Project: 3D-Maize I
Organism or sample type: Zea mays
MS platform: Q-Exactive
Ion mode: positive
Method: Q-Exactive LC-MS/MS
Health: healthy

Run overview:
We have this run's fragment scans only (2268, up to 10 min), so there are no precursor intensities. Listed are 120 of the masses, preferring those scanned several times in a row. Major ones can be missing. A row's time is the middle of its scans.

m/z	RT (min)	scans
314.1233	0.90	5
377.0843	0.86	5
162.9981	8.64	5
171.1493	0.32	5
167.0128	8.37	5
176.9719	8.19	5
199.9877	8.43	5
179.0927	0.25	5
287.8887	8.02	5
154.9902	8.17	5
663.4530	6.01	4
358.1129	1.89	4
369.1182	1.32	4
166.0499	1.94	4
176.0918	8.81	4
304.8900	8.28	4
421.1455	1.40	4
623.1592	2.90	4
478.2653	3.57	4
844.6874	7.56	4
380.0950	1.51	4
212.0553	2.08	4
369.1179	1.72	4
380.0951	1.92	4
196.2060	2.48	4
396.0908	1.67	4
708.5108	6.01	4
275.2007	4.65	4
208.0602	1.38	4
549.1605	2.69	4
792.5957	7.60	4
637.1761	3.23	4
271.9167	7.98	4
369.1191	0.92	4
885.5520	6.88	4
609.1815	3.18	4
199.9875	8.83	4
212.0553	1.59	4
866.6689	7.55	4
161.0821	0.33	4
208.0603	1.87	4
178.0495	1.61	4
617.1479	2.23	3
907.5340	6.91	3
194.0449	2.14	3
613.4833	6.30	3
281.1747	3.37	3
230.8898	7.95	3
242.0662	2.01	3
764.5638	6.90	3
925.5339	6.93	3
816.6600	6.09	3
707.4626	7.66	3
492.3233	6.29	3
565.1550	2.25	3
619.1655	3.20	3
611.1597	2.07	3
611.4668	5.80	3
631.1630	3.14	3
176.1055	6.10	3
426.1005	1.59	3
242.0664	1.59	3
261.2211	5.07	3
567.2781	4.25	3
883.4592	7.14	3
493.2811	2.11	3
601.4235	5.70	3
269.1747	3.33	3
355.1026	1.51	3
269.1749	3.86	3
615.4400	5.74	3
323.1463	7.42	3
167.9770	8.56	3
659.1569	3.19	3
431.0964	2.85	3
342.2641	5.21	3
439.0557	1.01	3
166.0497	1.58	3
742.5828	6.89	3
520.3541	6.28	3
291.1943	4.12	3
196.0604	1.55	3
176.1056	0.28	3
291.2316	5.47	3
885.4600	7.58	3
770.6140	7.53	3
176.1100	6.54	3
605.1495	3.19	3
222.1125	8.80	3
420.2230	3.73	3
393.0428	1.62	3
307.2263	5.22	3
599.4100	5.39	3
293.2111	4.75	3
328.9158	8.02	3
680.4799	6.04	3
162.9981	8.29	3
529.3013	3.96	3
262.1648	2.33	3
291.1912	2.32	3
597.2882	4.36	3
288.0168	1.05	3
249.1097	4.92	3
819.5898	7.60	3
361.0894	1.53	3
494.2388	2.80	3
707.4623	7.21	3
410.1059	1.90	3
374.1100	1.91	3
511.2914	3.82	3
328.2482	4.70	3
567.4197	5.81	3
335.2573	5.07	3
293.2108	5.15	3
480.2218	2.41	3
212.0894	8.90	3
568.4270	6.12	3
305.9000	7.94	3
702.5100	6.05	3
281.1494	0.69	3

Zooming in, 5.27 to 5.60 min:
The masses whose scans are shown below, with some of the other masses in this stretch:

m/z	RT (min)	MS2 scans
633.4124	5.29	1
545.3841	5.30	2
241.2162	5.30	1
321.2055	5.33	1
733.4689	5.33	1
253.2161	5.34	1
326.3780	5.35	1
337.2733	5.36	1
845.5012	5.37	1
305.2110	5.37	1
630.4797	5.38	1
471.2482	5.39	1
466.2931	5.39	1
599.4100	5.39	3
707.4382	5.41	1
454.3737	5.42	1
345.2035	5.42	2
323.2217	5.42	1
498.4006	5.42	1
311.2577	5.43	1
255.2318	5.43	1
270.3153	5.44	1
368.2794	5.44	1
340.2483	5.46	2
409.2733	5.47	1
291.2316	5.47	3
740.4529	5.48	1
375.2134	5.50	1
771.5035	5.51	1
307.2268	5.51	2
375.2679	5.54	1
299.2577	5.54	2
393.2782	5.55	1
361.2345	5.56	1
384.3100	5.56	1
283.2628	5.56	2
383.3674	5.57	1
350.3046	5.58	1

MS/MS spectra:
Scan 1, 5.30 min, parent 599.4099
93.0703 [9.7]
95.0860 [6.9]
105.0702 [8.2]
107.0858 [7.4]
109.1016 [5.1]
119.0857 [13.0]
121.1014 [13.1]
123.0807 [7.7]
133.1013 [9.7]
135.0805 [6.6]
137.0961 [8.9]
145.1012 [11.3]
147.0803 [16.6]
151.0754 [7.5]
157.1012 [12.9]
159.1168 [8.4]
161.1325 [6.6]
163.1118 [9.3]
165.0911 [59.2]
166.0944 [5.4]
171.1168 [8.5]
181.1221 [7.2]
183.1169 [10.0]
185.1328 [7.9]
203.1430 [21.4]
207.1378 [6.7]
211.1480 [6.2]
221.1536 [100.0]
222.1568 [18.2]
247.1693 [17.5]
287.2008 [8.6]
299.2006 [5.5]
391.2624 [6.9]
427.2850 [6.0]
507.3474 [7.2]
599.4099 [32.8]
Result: Ion formula probably C40H55O4+.
Fragment ions:
- 599.4099 = C40H55O4+ precursor
- 507.3474 = C33H47O4+ (loss of C7H8)
- 427.2850 = C27H39O4+ (loss of C13H16)
- 391.2624 = C27H35O2+
- 299.2006 = C20H27O2+
- 287.2008 = C19H27O2+
- 247.1693 = C16H23O2+
- 221.1536 = C14H21O2+
- 211.1480 = C16H19+
- 207.1378 = C13H19O2+
- 203.1430 = C14H19O+
- 185.1328 = C14H17+
- 183.1169 = C14H15+
- 181.1221 = C11H17O2+
- 171.1168 = C13H15+
- 165.0911 = C10H13O2+
- 163.1118 = C11H15O+
- 161.1325 = C12H17+
- 159.1168 = C12H15+
- 157.1012 = C12H13+
- 151.0754 = C9H11O2+
- 147.0803 = C10H11O+
- 145.1012 = C11H13+
- 137.0961 = C9H13O+
- 135.0805 = C9H11O+
- 133.1013 = C10H13+
- 123.0807 = C8H11O+
- 119.0857 = C9H11+
- 109.1016 = C8H13+
- 107.0858 = C8H11+
- 105.0702 = C8H9+
- 95.0860 = C7H11+
- 93.0703 = C7H9+

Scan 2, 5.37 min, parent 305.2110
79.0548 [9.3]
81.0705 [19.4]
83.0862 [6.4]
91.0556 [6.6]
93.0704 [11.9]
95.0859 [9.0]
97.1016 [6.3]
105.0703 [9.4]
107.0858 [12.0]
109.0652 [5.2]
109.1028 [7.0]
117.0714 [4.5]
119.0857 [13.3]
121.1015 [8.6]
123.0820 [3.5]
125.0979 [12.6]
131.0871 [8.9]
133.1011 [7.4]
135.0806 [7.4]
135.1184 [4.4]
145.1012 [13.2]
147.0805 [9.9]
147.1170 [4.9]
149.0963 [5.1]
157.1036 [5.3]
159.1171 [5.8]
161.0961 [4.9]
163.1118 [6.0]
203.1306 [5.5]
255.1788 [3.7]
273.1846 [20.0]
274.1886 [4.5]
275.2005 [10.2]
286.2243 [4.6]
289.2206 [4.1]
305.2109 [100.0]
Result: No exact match. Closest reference: FA 18:3;O2 ([M+H-H2O]+ 293.2111), shifted by +12.0000 (+C). Ion formula C19H29O3+. The formula is firmer than the structure.
Fragment ions:
- 305.2109 = C19H29O3+ precursor
- 275.2005 = C18H27O2+ (loss of CH2O)
- 163.1118 = C11H15O+ (loss of C8H14O2)
- 161.0961 = C11H13O+ (loss of C8H16O2)
- 159.1171 = C12H15+ (loss of C7H14O3)
- 149.0963 = C10H13O+ (loss of C9H16O2)
- 147.1170 = C11H15+ (loss of C8H14O3)
- 147.0805 = C10H11O+ (loss of C9H18O2)
- 145.1012 = C11H13+ (loss of C8H16O3)
- 135.0806 = C9H11O+ (loss of C10H18O2)
- 133.1011 = C10H13+ (loss of C9H16O3)
- 119.0857 = C9H11+ (loss of C10H18O3)
- 109.0652 = C7H9O+ (loss of C12H20O2)
- 107.0858 = C8H11+ (loss of C11H18O3)
- 105.0703 = C8H9+
- 97.1016 = C7H13+
- 95.0859 = C7H11+
- 93.0704 = C7H9+
- 83.0862 = C6H11+
- 81.0705 = C6H9+
- 79.0548 = C6H7+

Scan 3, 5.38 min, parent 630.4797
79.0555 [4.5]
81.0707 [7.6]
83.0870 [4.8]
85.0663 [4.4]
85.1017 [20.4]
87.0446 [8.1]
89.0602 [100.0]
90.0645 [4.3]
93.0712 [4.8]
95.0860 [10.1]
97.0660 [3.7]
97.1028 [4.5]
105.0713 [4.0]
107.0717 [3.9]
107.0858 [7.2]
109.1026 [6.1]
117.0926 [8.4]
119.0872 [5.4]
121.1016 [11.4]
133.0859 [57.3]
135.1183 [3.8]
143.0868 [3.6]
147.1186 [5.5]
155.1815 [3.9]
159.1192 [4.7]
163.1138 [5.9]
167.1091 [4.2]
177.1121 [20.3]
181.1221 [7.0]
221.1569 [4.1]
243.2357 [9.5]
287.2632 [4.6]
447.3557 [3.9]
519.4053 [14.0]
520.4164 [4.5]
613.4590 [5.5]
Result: Ion formula probably C31H68NO11+.
Fragment ions:
- 181.1221 = C11H17O2+
- 177.1121 = C8H17O4+
- 133.0859 = C6H13O3+
- 107.0858 = C8H11+
- 95.0860 = C7H11+
- 89.0602 = C4H9O2+
- 87.0446 = C4H7O2+
- 85.1017 = C6H13+
- 81.0707 = C6H9+

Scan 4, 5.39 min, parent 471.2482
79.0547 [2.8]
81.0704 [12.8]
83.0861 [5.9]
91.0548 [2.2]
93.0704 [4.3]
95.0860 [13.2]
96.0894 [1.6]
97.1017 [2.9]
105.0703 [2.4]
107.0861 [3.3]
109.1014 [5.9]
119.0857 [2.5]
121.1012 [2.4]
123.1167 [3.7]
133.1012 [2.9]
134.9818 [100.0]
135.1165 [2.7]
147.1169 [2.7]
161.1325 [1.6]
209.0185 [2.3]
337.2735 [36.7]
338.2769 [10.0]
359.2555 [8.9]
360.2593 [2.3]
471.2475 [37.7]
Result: Likely formula C22H41O7P ([M+Na]+, ion C22H41NaO7P+). Likely class: Glycerophospholipids.
Possible structures for C22H41O7P [M+Na]+ (probability):
- 0.43 CCCCCC=CCC=CCCCCCCCC(=O)OCC(O)COP(=O)(O)OC
- 0.06 CCCCCC=CCC=CCCCCCCCC(=O)OC(CO)COP(=O)(O)OC (in silico)
- 0.51 other
Fragment ions:
- 471.2475 = C22H41NaO7P+ precursor
- 359.2555 = C21H36NaO3+ (loss of CH5O4P)
- 134.9818 = CH5NaO4P+
- 109.1014 = C8H13+
- 95.0860 = C7H11+
- 93.0704 = C7H9+
- 83.0861 = C6H11+
- 81.0704 = C6H9+

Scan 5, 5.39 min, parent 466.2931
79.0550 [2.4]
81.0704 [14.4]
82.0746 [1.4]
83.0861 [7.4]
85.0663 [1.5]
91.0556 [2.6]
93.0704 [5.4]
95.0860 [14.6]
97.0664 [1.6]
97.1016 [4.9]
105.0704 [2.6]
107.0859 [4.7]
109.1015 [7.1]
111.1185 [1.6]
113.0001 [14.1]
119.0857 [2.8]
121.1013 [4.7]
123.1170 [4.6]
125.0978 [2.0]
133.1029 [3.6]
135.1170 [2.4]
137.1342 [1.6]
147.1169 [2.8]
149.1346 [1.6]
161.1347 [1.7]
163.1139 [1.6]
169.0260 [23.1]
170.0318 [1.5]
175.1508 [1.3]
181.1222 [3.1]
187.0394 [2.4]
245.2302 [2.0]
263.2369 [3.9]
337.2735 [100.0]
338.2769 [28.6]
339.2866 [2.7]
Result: Comes out with scan 4, and the two masses fit one molecule, C22H41O7P, as [M+Na]+ there and [M+NH4]+ here. Tentatively CCCCCC=CCC=CCCCCCCCC(=O)OCC(O)COP(=O)(O)OC or a related isomer (C22H41O7P, [M+NH4]+). Likely class: Glycerophospholipids.
Fragment ions:
- 337.2735 = C21H37O3+
- 169.0260 = C4H10O5P+
- 123.1170 = C9H15+
- 113.0001 = CH6O4P+
- 109.1015 = C8H13+
- 107.0859 = C8H11+
- 97.1016 = C7H13+
- 95.0860 = C7H11+
- 93.0704 = C7H9+
- 83.0861 = C6H11+
- 81.0704 = C6H9+

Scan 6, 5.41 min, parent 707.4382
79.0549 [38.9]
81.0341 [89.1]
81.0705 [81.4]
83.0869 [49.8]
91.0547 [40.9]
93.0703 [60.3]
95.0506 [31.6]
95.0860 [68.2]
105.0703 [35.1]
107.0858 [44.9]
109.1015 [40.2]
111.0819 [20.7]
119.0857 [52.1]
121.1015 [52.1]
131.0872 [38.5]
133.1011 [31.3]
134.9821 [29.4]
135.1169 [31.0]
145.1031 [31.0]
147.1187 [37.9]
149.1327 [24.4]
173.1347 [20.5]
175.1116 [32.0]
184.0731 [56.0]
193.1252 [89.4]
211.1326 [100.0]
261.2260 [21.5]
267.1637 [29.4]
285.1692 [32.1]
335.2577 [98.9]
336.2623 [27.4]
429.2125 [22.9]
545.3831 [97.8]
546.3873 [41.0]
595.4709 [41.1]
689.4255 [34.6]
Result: Small ions: 149.1327 C11H17+, 135.1169 C10H15+, 133.1011 C10H13+, 119.0857 C9H11+, 109.1015 C8H13+, 107.0858 C8H11+, 105.0703 C8H9+, 95.0860 C7H11+, 93.0703 C7H9+, 91.0547 C7H7+, 81.0705 C6H9+, 81.0341 C5H5O+, 79.0549 C6H7+. Possible markers: 91.0547 (benzyl or tropylium).

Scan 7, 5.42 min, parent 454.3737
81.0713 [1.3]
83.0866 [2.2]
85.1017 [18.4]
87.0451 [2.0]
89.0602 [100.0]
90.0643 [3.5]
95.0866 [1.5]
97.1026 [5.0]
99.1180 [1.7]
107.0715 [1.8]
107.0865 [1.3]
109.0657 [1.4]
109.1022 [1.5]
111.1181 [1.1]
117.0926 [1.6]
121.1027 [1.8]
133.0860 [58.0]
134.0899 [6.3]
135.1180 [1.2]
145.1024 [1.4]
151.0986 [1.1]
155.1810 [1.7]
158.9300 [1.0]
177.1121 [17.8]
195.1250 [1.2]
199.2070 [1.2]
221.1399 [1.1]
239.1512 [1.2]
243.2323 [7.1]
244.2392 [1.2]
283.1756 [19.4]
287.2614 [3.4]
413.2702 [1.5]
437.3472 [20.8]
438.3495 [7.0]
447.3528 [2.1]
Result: Tentatively CCCCCCCCCCCOCCOCCOCCOCCOCCOCCO or a related isomer (C23H48O7, [M+NH4]+). Likely class: Organooxygen compounds.
Fragment ions:
- 437.3472 = C23H49O7+ (loss of NH3)
- 283.1756 = C12H27O7+ (loss of C11H25N)
- 243.2323 = C15H31O2+
- 177.1121 = C8H17O4+
- 133.0860 = C6H13O3+
- 89.0602 = C4H9O2+
- 85.1017 = C6H13+

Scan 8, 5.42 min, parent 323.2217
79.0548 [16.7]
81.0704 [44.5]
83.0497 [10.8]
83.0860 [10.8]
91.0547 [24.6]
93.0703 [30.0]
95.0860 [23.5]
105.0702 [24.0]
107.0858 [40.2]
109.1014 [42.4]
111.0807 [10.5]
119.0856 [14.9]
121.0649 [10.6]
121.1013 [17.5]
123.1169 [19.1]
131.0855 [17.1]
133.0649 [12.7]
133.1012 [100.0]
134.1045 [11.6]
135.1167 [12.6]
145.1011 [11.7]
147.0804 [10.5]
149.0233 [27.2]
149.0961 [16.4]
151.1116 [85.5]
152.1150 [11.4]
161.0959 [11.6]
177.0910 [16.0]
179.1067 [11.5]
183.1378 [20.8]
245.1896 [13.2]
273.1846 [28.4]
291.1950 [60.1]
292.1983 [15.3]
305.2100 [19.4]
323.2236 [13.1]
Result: Tentatively the lipid FA 18:4;O2 methyl ester (C19H30O4, [M+H]+).
Fragment ions:
- 323.2236 = C19H31O4+ precursor
- 291.1950 = C18H27O3+ (loss of CH4O)
- 273.1846 = C18H25O2+
- 245.1896 = C17H25O+ (loss of C2H6O3)
- 183.1378 = C11H19O2+ (loss of C8H12O2)
- 179.1067 = C11H15O2+ (loss of C8H16O2)
- 177.0910 = C11H13O2+ (loss of C8H18O2)
- 161.0959 = C11H13O+ (loss of C8H18O3)
- 151.1116 = C10H15O+ (loss of C9H16O3)
- 149.0961 = C10H13O+ (loss of C9H18O3)
- 149.0233 = C8H5O3+
- 147.0804 = C10H11O+ (loss of C9H20O3)
- 145.1011 = C11H13+ (loss of C8H18O4)
- 135.1167 = C10H15+ (loss of C9H16O4)
- 133.1012 = C10H13+ (loss of C9H18O4)
- 133.0649 = C9H9O+ (loss of C10H22O3)
- 131.0855 = C10H11+ (loss of C9H20O4)
- 123.1169 = C9H15+
- 121.0649 = C8H9O+
- 119.0856 = C9H11+
- 111.0807 = C7H11O+
- 109.1014 = C8H13+
- 107.0858 = C8H11+
- 105.0702 = C8H9+
- 95.0860 = C7H11+
- 93.0703 = C7H9+
- 91.0547 = C7H7+
- 83.0860 = C6H11+
- 83.0497 = C5H7O+
- 81.0704 = C6H9+
- 79.0548 = C6H7+

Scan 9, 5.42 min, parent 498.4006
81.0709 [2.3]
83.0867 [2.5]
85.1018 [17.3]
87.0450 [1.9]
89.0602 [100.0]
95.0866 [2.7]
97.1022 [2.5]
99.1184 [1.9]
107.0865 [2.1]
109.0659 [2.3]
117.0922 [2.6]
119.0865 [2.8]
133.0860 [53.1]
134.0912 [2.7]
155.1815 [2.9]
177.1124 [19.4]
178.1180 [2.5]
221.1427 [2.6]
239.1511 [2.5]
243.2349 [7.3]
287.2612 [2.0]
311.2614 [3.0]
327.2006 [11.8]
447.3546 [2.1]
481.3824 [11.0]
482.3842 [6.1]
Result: Tentatively CCCCCCCCCCCOCCOCCOCCOCCOCCOCCOCCO or a related isomer (C25H52O8, [M+NH4]+). Likely class: Organooxygen compounds.
Fragment ions:
- 327.2006 = C14H31O8+ (loss of C11H25N)
- 177.1124 = C8H17O4+
- 133.0860 = C6H13O3+
- 89.0602 = C4H9O2+
- 85.1018 = C6H13+

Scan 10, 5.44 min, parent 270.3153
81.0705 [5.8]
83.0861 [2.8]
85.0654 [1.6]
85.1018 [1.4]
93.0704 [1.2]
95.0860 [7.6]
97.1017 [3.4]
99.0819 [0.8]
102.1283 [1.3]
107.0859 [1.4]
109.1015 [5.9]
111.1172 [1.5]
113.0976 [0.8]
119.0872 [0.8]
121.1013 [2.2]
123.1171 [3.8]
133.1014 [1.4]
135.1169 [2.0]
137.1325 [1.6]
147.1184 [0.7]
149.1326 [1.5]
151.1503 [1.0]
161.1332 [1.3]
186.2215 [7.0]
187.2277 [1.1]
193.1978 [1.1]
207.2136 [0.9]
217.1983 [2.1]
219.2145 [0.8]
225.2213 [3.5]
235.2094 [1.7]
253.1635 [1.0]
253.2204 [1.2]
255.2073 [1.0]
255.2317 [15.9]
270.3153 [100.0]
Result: Ion formula C18H40N+; adduct and structure open. This scan alone may not settle the call.

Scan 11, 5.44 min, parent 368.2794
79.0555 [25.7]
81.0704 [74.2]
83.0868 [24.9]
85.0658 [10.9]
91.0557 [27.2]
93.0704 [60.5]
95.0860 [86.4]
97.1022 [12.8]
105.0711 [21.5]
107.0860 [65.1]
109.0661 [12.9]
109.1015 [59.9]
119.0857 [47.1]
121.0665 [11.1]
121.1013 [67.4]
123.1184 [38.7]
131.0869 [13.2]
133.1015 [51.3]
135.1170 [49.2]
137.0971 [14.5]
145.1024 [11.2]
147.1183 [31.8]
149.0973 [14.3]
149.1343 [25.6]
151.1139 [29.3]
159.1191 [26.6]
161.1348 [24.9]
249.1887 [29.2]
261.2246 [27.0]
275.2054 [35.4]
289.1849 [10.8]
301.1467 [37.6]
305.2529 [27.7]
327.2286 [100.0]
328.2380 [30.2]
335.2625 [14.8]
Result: Likely formula C21H34O4 ([M+NH4]+, ion C21H38NO4+).
Fragment ions:
- 149.0973 = C10H13O+
- 145.1024 = C11H13+
- 137.0971 = C9H13O+
- 135.1170 = C10H15+
- 133.1015 = C10H13+
- 131.0869 = C10H11+
- 119.0857 = C9H11+
- 109.1015 = C8H13+
- 109.0661 = C7H9O+
- 107.0860 = C8H11+
- 105.0711 = C8H9+
- 97.1022 = C7H13+
- 95.0860 = C7H11+
- 93.0704 = C7H9+
- 85.0658 = C5H9O+
- 81.0704 = C6H9+

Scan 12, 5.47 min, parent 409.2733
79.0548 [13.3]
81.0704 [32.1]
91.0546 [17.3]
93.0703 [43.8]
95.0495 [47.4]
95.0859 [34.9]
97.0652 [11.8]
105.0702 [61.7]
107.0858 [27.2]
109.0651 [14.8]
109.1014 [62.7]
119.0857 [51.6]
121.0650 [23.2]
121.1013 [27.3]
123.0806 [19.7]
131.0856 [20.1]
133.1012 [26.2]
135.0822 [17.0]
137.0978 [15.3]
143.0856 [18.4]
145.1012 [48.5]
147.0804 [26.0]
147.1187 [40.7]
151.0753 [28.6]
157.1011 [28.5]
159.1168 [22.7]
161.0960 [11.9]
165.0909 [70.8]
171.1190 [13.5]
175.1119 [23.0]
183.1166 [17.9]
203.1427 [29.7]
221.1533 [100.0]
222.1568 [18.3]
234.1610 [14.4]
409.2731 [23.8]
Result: Likely formula C27H36O3 ([M+H]+, ion C27H37O3+).
Possible structures for C27H36O3 [M+H]+ (probability):
- 0.23 Apo-10'-violaxanthal, CC(C=CC=O)=CC=CC=C(C)C=CC=C(C)C=CC12OC1(C)CC(O)CC2(C)C
- 0.05 CC(C=CC=O)=CC=CC=C(C)C=CC=C(C)C1C=C2C(C)(C)CC(O)CC2(C)O1 (in silico)
- 0.03 CC(=O)CCCC(C)(C)C(=O)C=CC(C)=CC=CC(C)=CC=CC=C(C)C=CC=O
- 0.69 other
Fragment ions:
- 409.2731 = C27H37O3+ precursor
- 234.1610 = C15H22O2+•
- 221.1533 = C14H21O2+ (loss of C13H16O)
- 203.1427 = C14H19O+
- 183.1166 = C14H15+
- 175.1119 = C12H15O+
- 165.0909 = C10H13O2+
- 161.0960 = C11H13O+
- 159.1168 = C12H15+
- 157.1011 = C12H13+
- 151.0753 = C9H11O2+
- 147.0804 = C10H11O+
- 145.1012 = C11H13+
- 143.0856 = C11H11+
- 133.1012 = C10H13+
- 131.0856 = C10H11+
- 123.0806 = C8H11O+
- 121.0650 = C8H9O+
- 119.0857 = C9H11+
- 109.1014 = C8H13+
- 109.0651 = C7H9O+
- 107.0858 = C8H11+
- 105.0702 = C8H9+
- 97.0652 = C6H9O+
- 95.0859 = C7H11+
- 95.0495 = C6H7O+
- 93.0703 = C7H9+
- 91.0546 = C7H7+
- 81.0704 = C6H9+
- 79.0548 = C6H7+

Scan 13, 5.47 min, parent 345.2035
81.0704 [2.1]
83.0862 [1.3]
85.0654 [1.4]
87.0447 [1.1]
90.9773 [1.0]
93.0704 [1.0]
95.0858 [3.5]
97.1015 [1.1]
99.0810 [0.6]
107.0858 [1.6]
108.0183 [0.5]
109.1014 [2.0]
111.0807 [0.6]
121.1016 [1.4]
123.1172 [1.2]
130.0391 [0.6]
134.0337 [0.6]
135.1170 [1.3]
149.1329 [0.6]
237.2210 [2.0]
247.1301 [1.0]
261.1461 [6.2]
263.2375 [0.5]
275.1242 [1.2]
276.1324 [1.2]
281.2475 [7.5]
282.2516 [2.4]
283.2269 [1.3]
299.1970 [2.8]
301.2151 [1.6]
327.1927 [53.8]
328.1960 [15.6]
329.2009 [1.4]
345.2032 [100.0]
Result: Elutes with scan 8, and the two masses fit one molecule, C19H30O4, as [M+H]+ there and [M+Na]+ here. That would make the ion C19H30NaO4+.
Fragment ions:
- 345.2032 = C19H30NaO4+ precursor
- 327.1927 = C19H28NaO3+ (loss of H2O)
- 261.1461 = C14H22NaO3+ (loss of C5H8O)
- 95.0858 = C7H11+

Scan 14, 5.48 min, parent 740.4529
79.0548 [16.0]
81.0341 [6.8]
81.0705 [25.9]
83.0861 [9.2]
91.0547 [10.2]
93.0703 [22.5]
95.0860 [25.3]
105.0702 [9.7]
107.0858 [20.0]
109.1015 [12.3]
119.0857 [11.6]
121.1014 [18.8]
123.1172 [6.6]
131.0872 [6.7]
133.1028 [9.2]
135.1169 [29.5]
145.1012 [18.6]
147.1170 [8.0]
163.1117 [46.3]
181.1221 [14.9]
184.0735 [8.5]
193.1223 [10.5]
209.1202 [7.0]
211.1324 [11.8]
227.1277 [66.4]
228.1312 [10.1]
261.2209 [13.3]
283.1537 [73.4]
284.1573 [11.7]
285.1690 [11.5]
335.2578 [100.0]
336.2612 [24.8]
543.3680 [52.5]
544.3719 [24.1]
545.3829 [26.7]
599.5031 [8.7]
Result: Ion formula probably C39H66NO12+.
Fragment ions:
- 545.3829 = C33H53O6+ (loss of C6H13NO6)
- 543.3680 = C33H51O6+ (loss of C6H15NO6)
- 335.2578 = C21H35O3+
- 285.1690 = C15H25O5+
- 283.1537 = C15H23O5+
- 261.2209 = C18H29O+
- 227.1277 = C12H19O4+
- 211.1324 = C12H19O3+
- 193.1223 = C12H17O2+
- 181.1221 = C11H17O2+
- 163.1117 = C11H15O+
- 147.1170 = C11H15+
- 145.1012 = C11H13+
- 135.1169 = C10H15+
- 123.1172 = C9H15+
- 119.0857 = C9H11+
- 109.1015 = C8H13+
- 107.0858 = C8H11+
- 105.0702 = C8H9+
- 95.0860 = C7H11+
- 93.0703 = C7H9+
- 91.0547 = C7H7+
- 83.0861 = C6H11+
- 81.0705 = C6H9+
- 81.0341 = C5H5O+
- 79.0548 = C6H7+

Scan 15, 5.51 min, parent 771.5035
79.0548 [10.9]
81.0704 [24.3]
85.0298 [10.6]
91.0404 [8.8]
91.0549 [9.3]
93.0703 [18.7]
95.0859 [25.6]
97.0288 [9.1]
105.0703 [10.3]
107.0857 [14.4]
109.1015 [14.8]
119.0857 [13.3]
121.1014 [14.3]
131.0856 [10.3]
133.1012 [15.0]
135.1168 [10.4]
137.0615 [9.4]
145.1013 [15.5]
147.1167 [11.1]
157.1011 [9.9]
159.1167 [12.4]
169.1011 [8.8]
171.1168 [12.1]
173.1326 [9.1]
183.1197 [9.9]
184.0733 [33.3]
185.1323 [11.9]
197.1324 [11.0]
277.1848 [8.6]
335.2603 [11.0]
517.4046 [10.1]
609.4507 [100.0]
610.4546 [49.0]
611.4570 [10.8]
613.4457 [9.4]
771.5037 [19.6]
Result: Losses from the precursor: C6H10O5 to 609.4507. Small ions: 173.1326 C13H17+, 171.1168 C13H15+, 169.1011 C13H13+, 159.1167 C12H15+, 157.1011 C12H13+, 147.1167 C11H15+, 145.1013 C11H13+, 135.1168 C10H15+, 133.1012 C10H13+, 131.0856 C10H11+, 119.0857 C9H11+, 109.1015 C8H13+, 107.0857 C8H11+, 105.0703 C8H9+, 97.0288 C5H5O2+, 95.0859 C7H11+, 93.0703 C7H9+, 91.0549 C7H7+, 81.0704 C6H9+, 79.0548 C6H7+.

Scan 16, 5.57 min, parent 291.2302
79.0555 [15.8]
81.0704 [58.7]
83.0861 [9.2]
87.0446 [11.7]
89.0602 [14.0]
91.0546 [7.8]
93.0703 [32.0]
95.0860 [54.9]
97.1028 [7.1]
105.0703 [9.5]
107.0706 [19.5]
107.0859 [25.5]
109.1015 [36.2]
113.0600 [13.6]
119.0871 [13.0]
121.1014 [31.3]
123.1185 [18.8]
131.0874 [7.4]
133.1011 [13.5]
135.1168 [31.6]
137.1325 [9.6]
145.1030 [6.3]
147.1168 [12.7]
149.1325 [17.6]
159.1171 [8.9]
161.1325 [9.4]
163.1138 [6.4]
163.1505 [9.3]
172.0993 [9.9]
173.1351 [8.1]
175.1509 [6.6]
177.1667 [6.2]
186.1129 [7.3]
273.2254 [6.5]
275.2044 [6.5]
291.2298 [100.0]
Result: Small ions: 161.1325 C12H17+, 159.1171 C12H15+, 149.1325 C11H17+, 147.1168 C11H15+, 137.1325 C10H17+, 135.1168 C10H15+, 133.1011 C10H13+, 109.1015 C8H13+, 95.0860 C7H11+, 91.0546 C7H7+, 89.0602 C4H9O2+, 87.0446 C4H7O2+, 83.0861 C6H11+, 81.0704 C6H9+. Possible markers: 89.0602 (polyethylene glycol unit). Ranked ion formulas (unconfirmed): C19H31O2+ 0.27.

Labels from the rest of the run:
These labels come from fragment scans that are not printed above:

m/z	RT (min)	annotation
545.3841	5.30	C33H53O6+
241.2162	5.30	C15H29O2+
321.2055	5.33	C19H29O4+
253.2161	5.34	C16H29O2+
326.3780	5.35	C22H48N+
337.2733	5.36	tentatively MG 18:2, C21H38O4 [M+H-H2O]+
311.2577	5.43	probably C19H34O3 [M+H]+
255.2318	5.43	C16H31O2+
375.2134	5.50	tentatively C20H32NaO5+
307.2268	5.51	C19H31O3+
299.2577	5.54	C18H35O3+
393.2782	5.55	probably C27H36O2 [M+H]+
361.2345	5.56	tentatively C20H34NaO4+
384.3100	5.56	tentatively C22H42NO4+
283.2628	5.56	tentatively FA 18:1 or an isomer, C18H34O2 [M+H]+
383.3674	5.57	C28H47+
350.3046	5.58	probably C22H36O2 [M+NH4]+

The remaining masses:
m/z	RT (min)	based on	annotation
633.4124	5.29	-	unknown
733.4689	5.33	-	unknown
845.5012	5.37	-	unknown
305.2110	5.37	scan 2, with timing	probably [M+H-H2O]+ of the molecule that gives 323.2217 (tentatively FA 18:4;O2 methyl ester)
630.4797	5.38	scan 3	tentatively C31H68NO11+
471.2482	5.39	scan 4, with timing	probably [M+Na]+ of the molecule that gives 466.2931 (tentatively CCCCCC=CCC=CCCCCCCCC(=O)OCC(O)COP(=O)(O)OC or an isomer)
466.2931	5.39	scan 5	tentatively CCCCCC=CCC=CCCCCCCCC(=O)OCC(O)COP(=O)(O)OC or an isomer, C22H41O7P [M+NH4]+
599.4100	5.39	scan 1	tentatively C40H55O4+
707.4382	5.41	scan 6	unknown
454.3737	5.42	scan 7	tentatively CCCCCCCCCCCOCCOCCOCCOCCOCCOCCO or an isomer, C23H48O7 [M+NH4]+, usually a lab contaminant
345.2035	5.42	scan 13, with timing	probably [M+Na]+ of the molecule that gives 323.2217 (tentatively FA 18:4;O2 methyl ester)
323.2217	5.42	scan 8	tentatively FA 18:4;O2 methyl ester, C19H30O4 [M+H]+
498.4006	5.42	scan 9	tentatively CCCCCCCCCCCOCCOCCOCCOCCOCCOCCOCCO or an isomer, C25H52O8 [M+NH4]+, usually a lab contaminant
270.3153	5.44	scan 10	probably C18H40N+
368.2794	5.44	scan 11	probably C21H34O4 [M+NH4]+
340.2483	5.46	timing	probably [M+NH4]+ of the molecule that gives 323.2217 (tentatively FA 18:4;O2 methyl ester)
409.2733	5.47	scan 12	probably C27H36O3 [M+H]+
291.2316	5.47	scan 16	unknown
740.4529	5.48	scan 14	tentatively C39H66NO12+
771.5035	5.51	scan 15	unknown
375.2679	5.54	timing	probably [M+H-H2O]+ of the molecule that gives 393.2782 (C27H36O2)

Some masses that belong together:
- At 5.39 min, 2 masses probably come from one molecule, tentatively CCCCCC=CCC=CCCCCCCCC(=O)OCC(O)COP(=O)(O)OC or an isomer (C22H41O7P): 466.2931 [M+NH4]+ and 471.2482 [M+Na]+.
- At 5.42 min, 4 masses probably come from one molecule, tentatively FA 18:4;O2 methyl ester (C19H30O4): 323.2217 [M+H]+, 345.2035 [M+Na]+, 340.2483 [M+NH4]+ and 305.2110 [M+H-H2O]+.
- At 5.55 min, 2 masses probably come from one molecule, C27H36O2: 393.2782 [M+H]+ and 375.2679 [M+H-H2O]+.